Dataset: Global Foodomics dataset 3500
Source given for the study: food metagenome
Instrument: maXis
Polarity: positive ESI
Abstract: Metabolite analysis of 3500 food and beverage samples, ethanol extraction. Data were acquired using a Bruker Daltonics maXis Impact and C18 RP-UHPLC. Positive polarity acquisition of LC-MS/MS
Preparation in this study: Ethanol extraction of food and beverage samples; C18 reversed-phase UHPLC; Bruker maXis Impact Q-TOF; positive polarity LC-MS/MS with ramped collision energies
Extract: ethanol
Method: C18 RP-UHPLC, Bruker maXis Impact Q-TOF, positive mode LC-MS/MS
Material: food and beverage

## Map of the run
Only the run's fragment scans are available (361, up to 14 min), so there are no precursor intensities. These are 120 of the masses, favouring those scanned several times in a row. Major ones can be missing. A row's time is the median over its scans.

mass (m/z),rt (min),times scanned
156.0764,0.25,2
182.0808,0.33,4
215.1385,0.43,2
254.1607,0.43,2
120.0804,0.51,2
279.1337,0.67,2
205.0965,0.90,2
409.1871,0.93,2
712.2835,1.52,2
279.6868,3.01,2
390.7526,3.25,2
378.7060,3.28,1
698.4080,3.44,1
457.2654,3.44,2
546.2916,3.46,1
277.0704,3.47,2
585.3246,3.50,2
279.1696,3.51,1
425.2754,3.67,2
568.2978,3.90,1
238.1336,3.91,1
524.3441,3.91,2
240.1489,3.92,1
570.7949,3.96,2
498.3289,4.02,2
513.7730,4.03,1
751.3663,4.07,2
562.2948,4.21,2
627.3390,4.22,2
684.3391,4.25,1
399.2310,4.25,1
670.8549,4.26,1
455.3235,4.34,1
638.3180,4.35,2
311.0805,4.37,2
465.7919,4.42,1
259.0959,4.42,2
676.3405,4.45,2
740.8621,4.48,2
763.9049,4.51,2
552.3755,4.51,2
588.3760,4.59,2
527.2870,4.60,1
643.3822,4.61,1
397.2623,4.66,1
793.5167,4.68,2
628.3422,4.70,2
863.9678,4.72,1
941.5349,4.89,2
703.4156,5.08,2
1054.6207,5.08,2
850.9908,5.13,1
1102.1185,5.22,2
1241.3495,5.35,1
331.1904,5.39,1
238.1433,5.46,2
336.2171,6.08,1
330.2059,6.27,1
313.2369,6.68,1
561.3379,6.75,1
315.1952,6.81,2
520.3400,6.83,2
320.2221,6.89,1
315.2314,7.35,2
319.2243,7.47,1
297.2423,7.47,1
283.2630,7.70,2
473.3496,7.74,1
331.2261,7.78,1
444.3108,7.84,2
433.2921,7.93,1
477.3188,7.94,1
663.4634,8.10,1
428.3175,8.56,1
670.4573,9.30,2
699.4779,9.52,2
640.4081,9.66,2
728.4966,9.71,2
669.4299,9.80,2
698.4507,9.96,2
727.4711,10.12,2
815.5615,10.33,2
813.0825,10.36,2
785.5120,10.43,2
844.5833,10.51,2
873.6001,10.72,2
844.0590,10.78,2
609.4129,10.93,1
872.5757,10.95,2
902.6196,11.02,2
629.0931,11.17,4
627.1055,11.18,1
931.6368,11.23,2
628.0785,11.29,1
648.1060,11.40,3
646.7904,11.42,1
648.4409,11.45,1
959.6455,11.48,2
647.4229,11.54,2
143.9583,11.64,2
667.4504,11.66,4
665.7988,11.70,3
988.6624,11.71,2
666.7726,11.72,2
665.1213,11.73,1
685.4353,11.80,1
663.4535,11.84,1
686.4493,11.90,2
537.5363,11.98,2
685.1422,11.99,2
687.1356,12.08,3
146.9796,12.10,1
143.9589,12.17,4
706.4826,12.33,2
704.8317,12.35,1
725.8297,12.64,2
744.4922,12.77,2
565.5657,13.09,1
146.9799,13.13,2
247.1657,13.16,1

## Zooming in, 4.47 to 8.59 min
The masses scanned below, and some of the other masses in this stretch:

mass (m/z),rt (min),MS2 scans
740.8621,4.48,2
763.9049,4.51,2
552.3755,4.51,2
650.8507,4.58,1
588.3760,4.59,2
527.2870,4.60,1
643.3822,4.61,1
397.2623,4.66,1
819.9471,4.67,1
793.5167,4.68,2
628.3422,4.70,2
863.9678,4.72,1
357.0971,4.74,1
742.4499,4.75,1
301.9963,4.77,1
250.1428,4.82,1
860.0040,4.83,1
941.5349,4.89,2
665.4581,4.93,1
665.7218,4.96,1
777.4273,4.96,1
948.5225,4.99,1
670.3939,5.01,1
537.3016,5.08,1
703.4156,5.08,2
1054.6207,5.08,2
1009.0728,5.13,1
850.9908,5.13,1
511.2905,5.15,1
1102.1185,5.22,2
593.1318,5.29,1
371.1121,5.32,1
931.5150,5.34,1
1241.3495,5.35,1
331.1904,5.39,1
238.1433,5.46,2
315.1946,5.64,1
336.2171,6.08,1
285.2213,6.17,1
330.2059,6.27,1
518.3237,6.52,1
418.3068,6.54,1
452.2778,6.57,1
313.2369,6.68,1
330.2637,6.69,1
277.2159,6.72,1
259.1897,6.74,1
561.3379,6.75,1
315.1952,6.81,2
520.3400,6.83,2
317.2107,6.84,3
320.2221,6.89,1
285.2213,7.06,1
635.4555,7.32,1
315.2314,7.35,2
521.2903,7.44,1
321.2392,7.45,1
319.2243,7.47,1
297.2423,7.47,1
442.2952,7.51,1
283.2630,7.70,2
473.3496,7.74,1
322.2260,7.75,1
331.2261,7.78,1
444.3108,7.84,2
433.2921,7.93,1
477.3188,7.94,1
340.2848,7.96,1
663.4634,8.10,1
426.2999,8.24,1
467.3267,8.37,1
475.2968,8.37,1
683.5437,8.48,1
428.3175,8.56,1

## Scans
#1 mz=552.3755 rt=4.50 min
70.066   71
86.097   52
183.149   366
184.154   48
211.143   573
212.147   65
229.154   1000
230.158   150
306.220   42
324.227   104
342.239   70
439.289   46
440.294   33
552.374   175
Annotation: Ion C28H50N5O6+, likely [M+H]+ of C28H49N5O6; structure open. Likely class: Carboxylic acids and derivatives.
Structure candidates for C28H49N5O6 [M+H]+, most likely first: CC(C)CC(N)C(=O)N1CCCC1C(=O)NC(CC(C)C)C(=O)N1CCCC1C(=O)NC(CC(C)C)C(=O)O: 0.33; CCC(C)C(N)C(=O)N1CCCC1C(=O)NC(C(=O)N1CCCC1C(=O)NC(C(=O)O)C(C)CC)C(C)CC (in silico): 0.10; not listed: 0.57
Annotated peaks: 552.374: C28H50N5O6+ precursor; 439.289: C22H39N4O5+; 342.239: C17H32N3O4+; 324.227: C17H30N3O3+; 229.154: C11H21N2O3+; 211.143: C11H19N2O2+; 183.149: C10H19N2O+; 86.097: C5H12N+; 70.066: C4H8N+

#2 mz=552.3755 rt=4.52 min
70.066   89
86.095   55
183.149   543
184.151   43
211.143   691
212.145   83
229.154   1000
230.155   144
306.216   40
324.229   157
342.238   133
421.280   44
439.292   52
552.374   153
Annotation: Ion C28H50N5O6+, likely [M+H]+ of C28H49N5O6; structure open. Likely class: Carboxylic acids and derivatives.
Structure candidates for C28H49N5O6 [M+H]+, most likely first: CC(C)CC(N)C(=O)N1CCCC1C(=O)NC(CC(C)C)C(=O)N1CCCC1C(=O)NC(CC(C)C)C(=O)O: 0.33; CCC(C)C(N)C(=O)N1CCCC1C(=O)NC(C(=O)N1CCCC1C(=O)NC(C(=O)O)C(C)CC)C(C)CC (in silico): 0.10; not listed: 0.57
Annotated peaks: 552.374: C28H50N5O6+ precursor; 421.280: C22H37N4O4+; 342.238: C17H32N3O4+; 306.216: C17H28N3O2+; 229.154: C11H21N2O3+; 211.143: C11H19N2O2+; 183.149: C10H19N2O+; 86.095: C5H12N+

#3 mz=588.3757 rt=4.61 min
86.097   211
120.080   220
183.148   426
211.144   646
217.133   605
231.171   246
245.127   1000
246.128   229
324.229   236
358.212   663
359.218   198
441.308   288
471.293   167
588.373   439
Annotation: Ion C31H50N5O6+, likely [M+H]+ of C31H49N5O6; structure open. Likely class: Polypeptides.
Structure candidates for C31H49N5O6 [M+H]+, most likely first: CCC(C)C(NC(=O)C(NC(=O)C1CCCN1C(=O)C(N)Cc1ccccc1)C(C)CC)C(=O)NC(C(=O)O)C(C)C: 0.15; CCC(C)C(NC(=O)C1CCCN1C(=O)C(N)Cc1ccccc1)C(=O)NC(CC(C)C)C(=O)NC(C(=O)O)C(C)C: 0.04; not listed: 0.81
Annotated peaks: 588.373: C31H50N5O6+ precursor; 471.293: C26H39N4O4+; 358.212: C20H28N3O3+; 245.127: C14H17N2O2+; 231.171: C11H23N2O3+; 217.133: C13H17N2O+; 211.144: C11H19N2O2+; 183.148: C10H19N2O+; 120.080: C8H10N+; 86.097: C5H12N+

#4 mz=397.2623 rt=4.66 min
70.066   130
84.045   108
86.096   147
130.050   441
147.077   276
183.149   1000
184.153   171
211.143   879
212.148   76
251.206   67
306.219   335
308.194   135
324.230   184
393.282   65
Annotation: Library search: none. No formula scored well. Low-mass fragments fit 130.050 C5H8NO3+, 86.096 C5H12N+, 84.045 C4H6NO+, 70.066 C4H8N+.

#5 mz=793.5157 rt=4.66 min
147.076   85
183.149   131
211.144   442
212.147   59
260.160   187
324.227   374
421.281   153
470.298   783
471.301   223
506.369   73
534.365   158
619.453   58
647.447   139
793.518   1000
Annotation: Ion formula probably C39H69N8O9+.
Annotated peaks: 793.518: C39H69N8O9+ precursor; 324.227: C17H30N3O3+; 211.144: C11H19N2O2+; 183.149: C10H19N2O+; 147.076: C5H11N2O3+

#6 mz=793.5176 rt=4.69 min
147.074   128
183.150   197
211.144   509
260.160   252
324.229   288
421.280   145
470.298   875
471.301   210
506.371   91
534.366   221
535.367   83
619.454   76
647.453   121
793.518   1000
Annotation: Ion formula probably C39H69N8O9+.
Annotated peaks: 793.518: C39H69N8O9+ precursor; 534.366: C28H48N5O5+; 211.144: C11H19N2O2+

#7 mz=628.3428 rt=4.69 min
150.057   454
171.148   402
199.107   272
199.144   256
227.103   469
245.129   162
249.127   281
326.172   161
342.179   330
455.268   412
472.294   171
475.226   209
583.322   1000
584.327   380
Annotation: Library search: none. No formula scored well. Mass differences fit CH3NO to 583.322.

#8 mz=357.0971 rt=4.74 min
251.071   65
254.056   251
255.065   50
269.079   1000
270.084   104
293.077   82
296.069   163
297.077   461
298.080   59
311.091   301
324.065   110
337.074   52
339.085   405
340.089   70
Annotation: Ion C19H17O7+, likely [M+H]+ of C19H16O7; structure open.
Annotated peaks: 339.085: C19H15O6+ loss of H2O; 311.091: C18H15O5+ loss of CH2O2; 269.079: C16H13O4+ loss of C3H4O3; 255.065: C15H11O4+; 254.056: C15H10O4+•; 251.071: C16H11O3+

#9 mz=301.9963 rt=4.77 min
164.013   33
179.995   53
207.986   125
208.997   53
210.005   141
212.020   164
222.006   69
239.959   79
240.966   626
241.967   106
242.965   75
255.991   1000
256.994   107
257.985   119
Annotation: Likely metal adduct ion.

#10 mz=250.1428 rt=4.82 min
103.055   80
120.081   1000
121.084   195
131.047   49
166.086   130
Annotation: Composition C14H20NO3+; not identified further. Likely class: Carboxylic acids and derivatives.
Annotated peaks: 166.086: C9H12NO2+ loss of C5H8O; 120.081: C8H10N+

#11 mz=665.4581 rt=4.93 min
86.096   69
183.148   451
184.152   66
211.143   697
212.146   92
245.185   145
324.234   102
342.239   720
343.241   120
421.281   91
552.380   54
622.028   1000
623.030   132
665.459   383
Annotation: Ion C34H61N6O7+, likely [M+H]+ of C34H60N6O7; structure open.
Annotated peaks: 665.459: C34H61N6O7+ precursor; 552.380: C33H50N3O4+; 421.281: C22H37N4O4+; 245.185: C12H25N2O3+; 211.143: C11H19N2O2+; 183.148: C10H19N2O+; 86.096: C5H12N+

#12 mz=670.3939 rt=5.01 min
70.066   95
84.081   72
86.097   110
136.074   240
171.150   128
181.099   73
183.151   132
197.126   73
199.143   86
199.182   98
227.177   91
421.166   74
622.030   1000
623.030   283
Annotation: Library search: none. No formula scored well. Low-mass fragments fit 86.097 C5H12N+, 84.081 C5H10N+, 70.066 C4H8N+.

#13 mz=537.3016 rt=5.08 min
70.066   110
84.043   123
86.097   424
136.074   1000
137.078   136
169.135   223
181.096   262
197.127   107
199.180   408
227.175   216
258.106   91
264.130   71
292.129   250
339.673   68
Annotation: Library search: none. No formula scored well. Low-mass fragments fit 86.097 C5H12N+, 70.066 C4H8N+. Commonly read as 86.097 (leucine or isoleucine immonium), though other structures fit.

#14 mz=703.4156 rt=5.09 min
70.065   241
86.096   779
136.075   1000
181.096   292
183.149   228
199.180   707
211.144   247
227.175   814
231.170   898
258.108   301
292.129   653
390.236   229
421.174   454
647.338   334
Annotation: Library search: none. No formula scored well. Low-mass fragments fit 86.096 C5H12N+, 70.065 C4H8N+. Commonly read as 86.096 (leucine or isoleucine immonium), 70.065 (proline immonium), though other structures fit.

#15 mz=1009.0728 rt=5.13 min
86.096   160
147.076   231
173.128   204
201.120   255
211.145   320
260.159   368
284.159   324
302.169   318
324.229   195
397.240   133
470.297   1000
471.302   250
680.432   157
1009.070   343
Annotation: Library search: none. No formula scored well. Low-mass fragments fit 147.076 C5H11N2O3+, 86.096 C5H12N+. Commonly read as 86.096 (leucine or isoleucine immonium), though other structures fit.

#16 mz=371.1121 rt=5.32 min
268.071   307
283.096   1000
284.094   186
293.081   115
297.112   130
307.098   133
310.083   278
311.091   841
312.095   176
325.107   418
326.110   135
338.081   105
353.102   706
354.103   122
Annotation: Composition C20H19O7+; not identified further.
Annotated peaks: 353.102: C20H17O6+ loss of H2O; 325.107: C19H17O5+ loss of CH2O2; 311.091: C18H15O5+ loss of C2H4O2; 310.083: C18H14O5+•; 297.112: C18H17O4+ loss of C2H2O3; 293.081: C18H13O4+ loss of C2H6O3; 283.096: C17H15O4+ loss of C3H4O3; 268.071: C16H12O4+•

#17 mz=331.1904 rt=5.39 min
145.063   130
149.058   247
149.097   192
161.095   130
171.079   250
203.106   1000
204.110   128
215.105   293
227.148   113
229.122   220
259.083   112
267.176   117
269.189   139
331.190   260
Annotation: Tentatively 15-Hydroxy-7-oxodehydroabietic acid, CC(C)(O)c1ccc2c(c1)C(=O)CC1C(C)(C(=O)O)CCCC21C (C20H26O4, [M+H]+). Likely class: Prenol lipids.
Structure candidates for C20H26O4 [M+H]+, most likely first: 15-Hydroxy-7-oxodehydroabietic acid, CC(C)(O)c1ccc2c(c1)C(=O)CC1C(C)(C(=O)O)CCCC21C: 0.58; not listed: 0.42
Annotated peaks: 331.190: C20H27O4+ precursor; 269.189: C19H25O+ loss of CH2O3; 229.122: C15H17O2+; 215.105: C14H15O2+; 203.106: C13H15O2+; 171.079: C12H11O+; 161.095: C11H13O+; 149.058: C9H9O2+

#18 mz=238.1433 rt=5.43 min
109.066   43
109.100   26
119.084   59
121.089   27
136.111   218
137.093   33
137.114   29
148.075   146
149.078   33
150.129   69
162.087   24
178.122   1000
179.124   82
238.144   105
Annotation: Ion C13H20NO3+, likely [M+H]+ of C13H19NO3; structure open. A better scan would help confirm this.
Annotated peaks: 238.144: C13H20NO3+ precursor; 178.122: C11H16NO+ loss of C2H4O2; 148.075: C9H10NO+ loss of C4H10O2; 136.111: C9H14N+

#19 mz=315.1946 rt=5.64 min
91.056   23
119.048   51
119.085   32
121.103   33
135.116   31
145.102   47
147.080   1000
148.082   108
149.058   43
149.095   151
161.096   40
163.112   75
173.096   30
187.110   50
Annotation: Composition C20H27O3+; not identified further.
Annotated peaks: 187.110: C13H15O+; 163.112: C11H15O+; 149.095: C10H13O+; 147.080: C10H11O+; 119.048: C8H7O+

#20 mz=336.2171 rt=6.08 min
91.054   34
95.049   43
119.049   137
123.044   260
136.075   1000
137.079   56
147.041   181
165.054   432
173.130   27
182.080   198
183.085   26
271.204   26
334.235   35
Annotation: Neutral formula C19H29NO4 ([M+H]+); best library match C10:0 N-Acyl Tyrosine, SMILES CCCCCCCCCC(=O)NC(Cc1ccc(O)cc1)C(=O)O. Belongs to Organic acids and derivatives > Carboxylic acids and derivatives.
Annotated peaks: 182.080: C9H12NO3+ from *NC(Cc1ccc(O)cc1)C(=O)O; 165.054: C9H9O3+ from *C(Cc1ccc(O)cc1)C(=O)O; 136.075: C8H10NO+ tyrosine immonium; 123.044: C7H7O2+; 119.049: C8H7O+; 95.049: C6H7O+ from *c1ccc(O)cc1; 91.054: C7H7+ benzyl/tropylium

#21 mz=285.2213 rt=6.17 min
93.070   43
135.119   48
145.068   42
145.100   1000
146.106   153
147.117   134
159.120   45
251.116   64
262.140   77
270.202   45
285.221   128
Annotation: Ion formula probably C20H29O+.
Annotated peaks: 285.221: C20H29O+ precursor; 147.117: C11H15+; 145.100: C11H13+; 93.070: C7H9+

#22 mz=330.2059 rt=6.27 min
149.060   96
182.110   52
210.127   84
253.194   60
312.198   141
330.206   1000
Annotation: Ion formula probably C20H28NO3+.
Structure candidates for C20H27NO3 [M+H]+, most likely first: Hetisine, C=C1CC23CC4C5C6(C)CC(O)CC57C(C2C(O)C1C(O)C37)N4C6: 0.11; C=C1C2CC3C4N5CC6(C)CCCC47C6C5CC3(C1O)C7(O)C2O: 0.07; CC1=CC23CC4(O)C5C6(C)CC(O)CC57C(C2C(O)C1CC37)N4C6: 0.06; Pseudokobusine, C=C1C2CC3C4N5CC6(C)CCCC47C(C2O)C3(CC5(O)C67)C1O: 0.06; not listed: 0.70
Annotated peaks: 330.206: C20H28NO3+ precursor; 253.194: C19H25+ loss of CH3NO3; 210.127: C15H16N+; 149.060: C9H9O2+

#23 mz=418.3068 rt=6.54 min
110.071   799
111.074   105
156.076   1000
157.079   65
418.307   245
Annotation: Ion C24H40N3O3+, likely [M+H]+ of C24H39N3O3; structure open. Likely class: Carboxylic acids and derivatives.
Annotated peaks: 418.307: C24H40N3O3+ precursor; 156.076: C6H10N3O2+; 110.071: C5H8N3+

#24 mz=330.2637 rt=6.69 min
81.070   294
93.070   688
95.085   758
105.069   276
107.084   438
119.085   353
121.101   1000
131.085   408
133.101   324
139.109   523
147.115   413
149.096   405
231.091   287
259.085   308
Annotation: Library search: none. Candidate ion formulas, none certain: C18H36NO4+ 0.28. Low-mass fragments fit 121.101 C9H13+, 119.085 C9H11+, 105.069 C8H9+, 95.085 C7H11+, 93.070 C7H9+, 81.070 C6H9+.

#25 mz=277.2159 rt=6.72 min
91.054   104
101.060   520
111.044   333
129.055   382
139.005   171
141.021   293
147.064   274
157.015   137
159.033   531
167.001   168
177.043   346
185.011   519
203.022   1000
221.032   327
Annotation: Ion formula probably C18H29O2+. Some main peaks are unassigned, so the spectrum may be mixed.

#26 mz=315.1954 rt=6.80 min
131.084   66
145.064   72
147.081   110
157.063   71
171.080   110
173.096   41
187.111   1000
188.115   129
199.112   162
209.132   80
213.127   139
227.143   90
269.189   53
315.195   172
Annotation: 1,4a-dimethyl-9-oxo-7-propan-2-yl-3,4,10,10a-tetrahydro-2H-phenanthrene-1-carboxylic acid, C20H26O3, [M+H]+, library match (level 2). SMILES CC(C)c1ccc2c(c1)C(=O)CC1C(C)(C(=O)O)CCCC21C. Class: Prenol lipids.
Annotated peaks: 315.195: C20H27O3+ precursor; 269.189: C19H25O+ loss of CH2O2; 227.143: C16H19O+ loss of C4H8O2; 213.127: C15H17O+; 209.132: C16H17+; 199.112: C14H15O+; 187.111: C13H15O+; 173.096: C12H13O+; 171.080: C12H11O+; 147.081: C10H11O+; 145.064: C10H9O+

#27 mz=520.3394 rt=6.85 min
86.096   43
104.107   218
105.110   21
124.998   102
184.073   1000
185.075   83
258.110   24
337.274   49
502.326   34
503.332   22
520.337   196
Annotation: Level 3: LPC 18:2 | C26H50NO7P | [M+H]+.
Annotated peaks: 520.337: C26H51NO7P+ precursor; 337.274: C21H37O3+; 184.073: C5H15NO4P+; 104.107: C5H14NO+; 86.096: C5H12N+

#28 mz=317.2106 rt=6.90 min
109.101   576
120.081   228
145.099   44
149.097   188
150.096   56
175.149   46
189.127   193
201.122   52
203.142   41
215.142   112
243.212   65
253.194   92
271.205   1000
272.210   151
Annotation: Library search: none. Candidate ion formulas, none certain: C20H29O3+ 0.89. Under C20H29O3+: fragments: 271.205 C19H27O+, 253.194 C19H25+, 215.142 C15H19O+, 203.142 C14H19O+, 189.127 C13H17O+, 175.149 C13H19+, 109.101 C8H13+. Mass differences fit CH2O2 to 271.205.

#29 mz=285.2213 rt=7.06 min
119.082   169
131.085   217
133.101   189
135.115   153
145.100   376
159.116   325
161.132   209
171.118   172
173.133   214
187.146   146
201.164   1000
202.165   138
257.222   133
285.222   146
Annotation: Composition C20H29O+; not identified further.

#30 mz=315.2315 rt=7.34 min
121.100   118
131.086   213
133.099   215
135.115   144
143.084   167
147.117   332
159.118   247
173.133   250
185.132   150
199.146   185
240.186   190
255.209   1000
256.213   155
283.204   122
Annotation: Composition C21H31O2+; not identified further.
Annotated peaks: 283.204: C20H27O+ loss of CH4O; 255.209: C19H27+ loss of C2H4O2; 240.186: C18H24+•; 199.146: C15H19+; 185.132: C14H17+; 173.133: C13H17+; 147.117: C11H15+; 131.086: C10H11+

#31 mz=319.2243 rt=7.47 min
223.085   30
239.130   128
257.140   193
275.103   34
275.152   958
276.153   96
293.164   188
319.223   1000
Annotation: Composition C18H32NaO3+; not identified further. This ion alone may not settle the call. Some main peaks are unassigned, so the spectrum may be mixed.

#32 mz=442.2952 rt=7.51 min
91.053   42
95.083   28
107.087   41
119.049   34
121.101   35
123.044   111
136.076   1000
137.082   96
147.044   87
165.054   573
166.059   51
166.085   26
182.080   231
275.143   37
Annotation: Tentatively the lipid FA 18:3 amide of tyrosine (C27H39NO4, [M+H]+).
Annotated peaks: 182.080: C9H12NO3+; 165.054: C9H9O3+; 147.044: C9H7O2+; 136.076: C8H10NO+; 123.044: C7H7O2+; 91.053: C7H7+

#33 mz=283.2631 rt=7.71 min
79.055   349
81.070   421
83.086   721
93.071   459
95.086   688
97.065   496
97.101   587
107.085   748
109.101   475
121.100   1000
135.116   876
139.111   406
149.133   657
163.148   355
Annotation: Ion C18H35O2+, likely [M+H]+ of C18H34O2; structure open. Likely class: Fatty Acyls.
Annotated peaks: 149.133: C11H17+; 139.111: C9H15O+; 135.116: C10H15+; 121.100: C9H13+; 109.101: C8H13+; 107.085: C8H11+; 97.101: C7H13+; 97.065: C6H9O+; 95.086: C7H11+; 93.071: C7H9+; 81.070: C6H9+

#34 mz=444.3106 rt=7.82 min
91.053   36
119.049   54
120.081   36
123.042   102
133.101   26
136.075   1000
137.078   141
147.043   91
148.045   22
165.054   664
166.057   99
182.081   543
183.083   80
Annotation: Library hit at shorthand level: FA 18:2 amide of tyrosine | C27H41NO4 | [M+H]+. The chain is known only by its carbons and double bonds. Compound class: N-acyl amide.
Annotated peaks: 182.081: C9H12NO3+; 165.054: C9H9O3+; 147.043: C9H7O2+; 136.075: C8H10NO+; 133.101: C10H13+; 119.049: C8H7O+; 91.053: C7H7+

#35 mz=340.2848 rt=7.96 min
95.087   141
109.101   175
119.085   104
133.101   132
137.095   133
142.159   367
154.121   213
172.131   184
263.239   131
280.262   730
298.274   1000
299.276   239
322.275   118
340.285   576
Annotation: Ion C20H38NO3+, likely [M+H]+ of C20H37NO3; structure open. Likely class: Fatty Acyls.
Annotated peaks: 340.285: C20H38NO3+ precursor; 322.275: C20H36NO2+ loss of H2O; 298.274: C18H36NO2+ loss of C2H2O; 280.262: C18H34NO+ loss of C2H4O2; 142.159: C9H20N+; 137.095: C9H13O+; 133.101: C10H13+; 119.085: C9H11+; 109.101: C8H13+

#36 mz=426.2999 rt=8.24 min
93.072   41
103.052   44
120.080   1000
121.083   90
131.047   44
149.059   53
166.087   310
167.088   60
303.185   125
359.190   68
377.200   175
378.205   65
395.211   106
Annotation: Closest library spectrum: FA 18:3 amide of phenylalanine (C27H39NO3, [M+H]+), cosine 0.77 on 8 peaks; too weak to name it. No formula scored well. Low-mass fragments fit 166.087 C9H12NO2+, 120.080 C8H10N+. Commonly read as 120.080 (phenylalanine immonium), though other structures fit.

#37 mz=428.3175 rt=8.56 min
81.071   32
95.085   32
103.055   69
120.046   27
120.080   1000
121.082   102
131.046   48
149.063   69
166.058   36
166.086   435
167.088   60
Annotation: Tentatively the lipid FA 18:2 amide of phenylalanine (C27H41NO3, [M+H]+). A better scan would help confirm this.
Annotated peaks: 166.086: C9H12NO2+; 120.080: C8H10N+

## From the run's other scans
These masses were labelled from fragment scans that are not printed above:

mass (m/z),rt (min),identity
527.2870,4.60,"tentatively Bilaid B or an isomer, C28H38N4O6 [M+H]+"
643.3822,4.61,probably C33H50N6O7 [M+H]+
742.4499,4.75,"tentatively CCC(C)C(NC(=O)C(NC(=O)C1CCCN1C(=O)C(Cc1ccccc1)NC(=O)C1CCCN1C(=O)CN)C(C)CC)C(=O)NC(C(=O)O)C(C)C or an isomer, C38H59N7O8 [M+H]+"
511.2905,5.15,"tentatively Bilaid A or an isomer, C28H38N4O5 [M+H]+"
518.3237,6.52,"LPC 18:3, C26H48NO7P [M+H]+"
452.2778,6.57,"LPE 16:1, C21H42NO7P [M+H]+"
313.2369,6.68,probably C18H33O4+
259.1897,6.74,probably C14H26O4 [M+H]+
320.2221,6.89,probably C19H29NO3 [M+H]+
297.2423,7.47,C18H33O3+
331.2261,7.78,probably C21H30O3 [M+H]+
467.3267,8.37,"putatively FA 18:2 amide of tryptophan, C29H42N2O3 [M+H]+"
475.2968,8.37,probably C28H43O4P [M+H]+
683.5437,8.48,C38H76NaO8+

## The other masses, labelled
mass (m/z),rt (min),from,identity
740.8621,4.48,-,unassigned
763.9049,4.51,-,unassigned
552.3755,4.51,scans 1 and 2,probably C28H49N5O6 [M+H]+
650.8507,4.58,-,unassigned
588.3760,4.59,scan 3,probably C31H49N5O6 [M+H]+
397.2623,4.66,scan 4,unassigned
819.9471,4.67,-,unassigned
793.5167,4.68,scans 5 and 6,tentatively C39H69N8O9+
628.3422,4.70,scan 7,unassigned
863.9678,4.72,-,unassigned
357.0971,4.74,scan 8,probably C19H16O7 [M+H]+
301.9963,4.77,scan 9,probably a metal adduct ion
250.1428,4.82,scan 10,C14H20NO3+
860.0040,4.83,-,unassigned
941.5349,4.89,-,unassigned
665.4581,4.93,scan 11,probably C34H60N6O7 [M+H]+
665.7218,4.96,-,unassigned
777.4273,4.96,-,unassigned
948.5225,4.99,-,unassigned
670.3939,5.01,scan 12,unassigned
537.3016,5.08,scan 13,unassigned
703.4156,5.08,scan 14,unassigned
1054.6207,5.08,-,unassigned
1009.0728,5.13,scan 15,unassigned
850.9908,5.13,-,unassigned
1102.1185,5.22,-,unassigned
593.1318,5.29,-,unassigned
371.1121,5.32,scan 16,C20H19O7+
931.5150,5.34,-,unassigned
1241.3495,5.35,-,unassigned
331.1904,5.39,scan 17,"tentatively 15-Hydroxy-7-oxodehydroabietic acid, C20H26O4 [M+H]+"
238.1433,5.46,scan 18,probably C13H19NO3 [M+H]+
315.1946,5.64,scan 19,C20H27O3+
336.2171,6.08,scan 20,"putatively C10:0 N-Acyl Tyrosine, C19H29NO4 [M+H]+"
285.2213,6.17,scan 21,tentatively C20H29O+
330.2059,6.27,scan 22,tentatively C20H28NO3+
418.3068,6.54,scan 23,probably C24H39N3O3 [M+H]+
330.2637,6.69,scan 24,unassigned
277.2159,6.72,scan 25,tentatively C18H29O2+ (the spectrum may be mixed)
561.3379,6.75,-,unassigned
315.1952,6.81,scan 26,"putatively 1,4a-dimethyl-9-oxo-7-propan-2-yl-3,4,10,10a-tetrahydro-2H-phenanthrene-1-carboxylic acid, C20H26O3 [M+H]+"
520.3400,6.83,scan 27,"LPC 18:2, C26H50NO7P [M+H]+"
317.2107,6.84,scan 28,unassigned
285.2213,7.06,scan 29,probably C20H29O+
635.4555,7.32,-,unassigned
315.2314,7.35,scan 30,C21H31O2+
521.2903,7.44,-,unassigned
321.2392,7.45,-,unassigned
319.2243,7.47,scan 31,probably C18H32NaO3+ (the spectrum may be mixed)
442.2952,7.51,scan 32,"tentatively FA 18:3 amide of tyrosine, C27H39NO4 [M+H]+"
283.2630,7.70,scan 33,probably C18H34O2 [M+H]+
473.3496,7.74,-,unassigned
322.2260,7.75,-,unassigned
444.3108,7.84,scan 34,"putatively FA 18:2 amide of tyrosine, C27H41NO4 [M+H]+"
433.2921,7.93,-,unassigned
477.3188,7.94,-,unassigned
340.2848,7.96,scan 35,probably C20H37NO3 [M+H]+
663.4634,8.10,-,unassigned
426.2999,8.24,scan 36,unassigned
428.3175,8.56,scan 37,"tentatively FA 18:2 amide of phenylalanine, C27H41NO3 [M+H]+"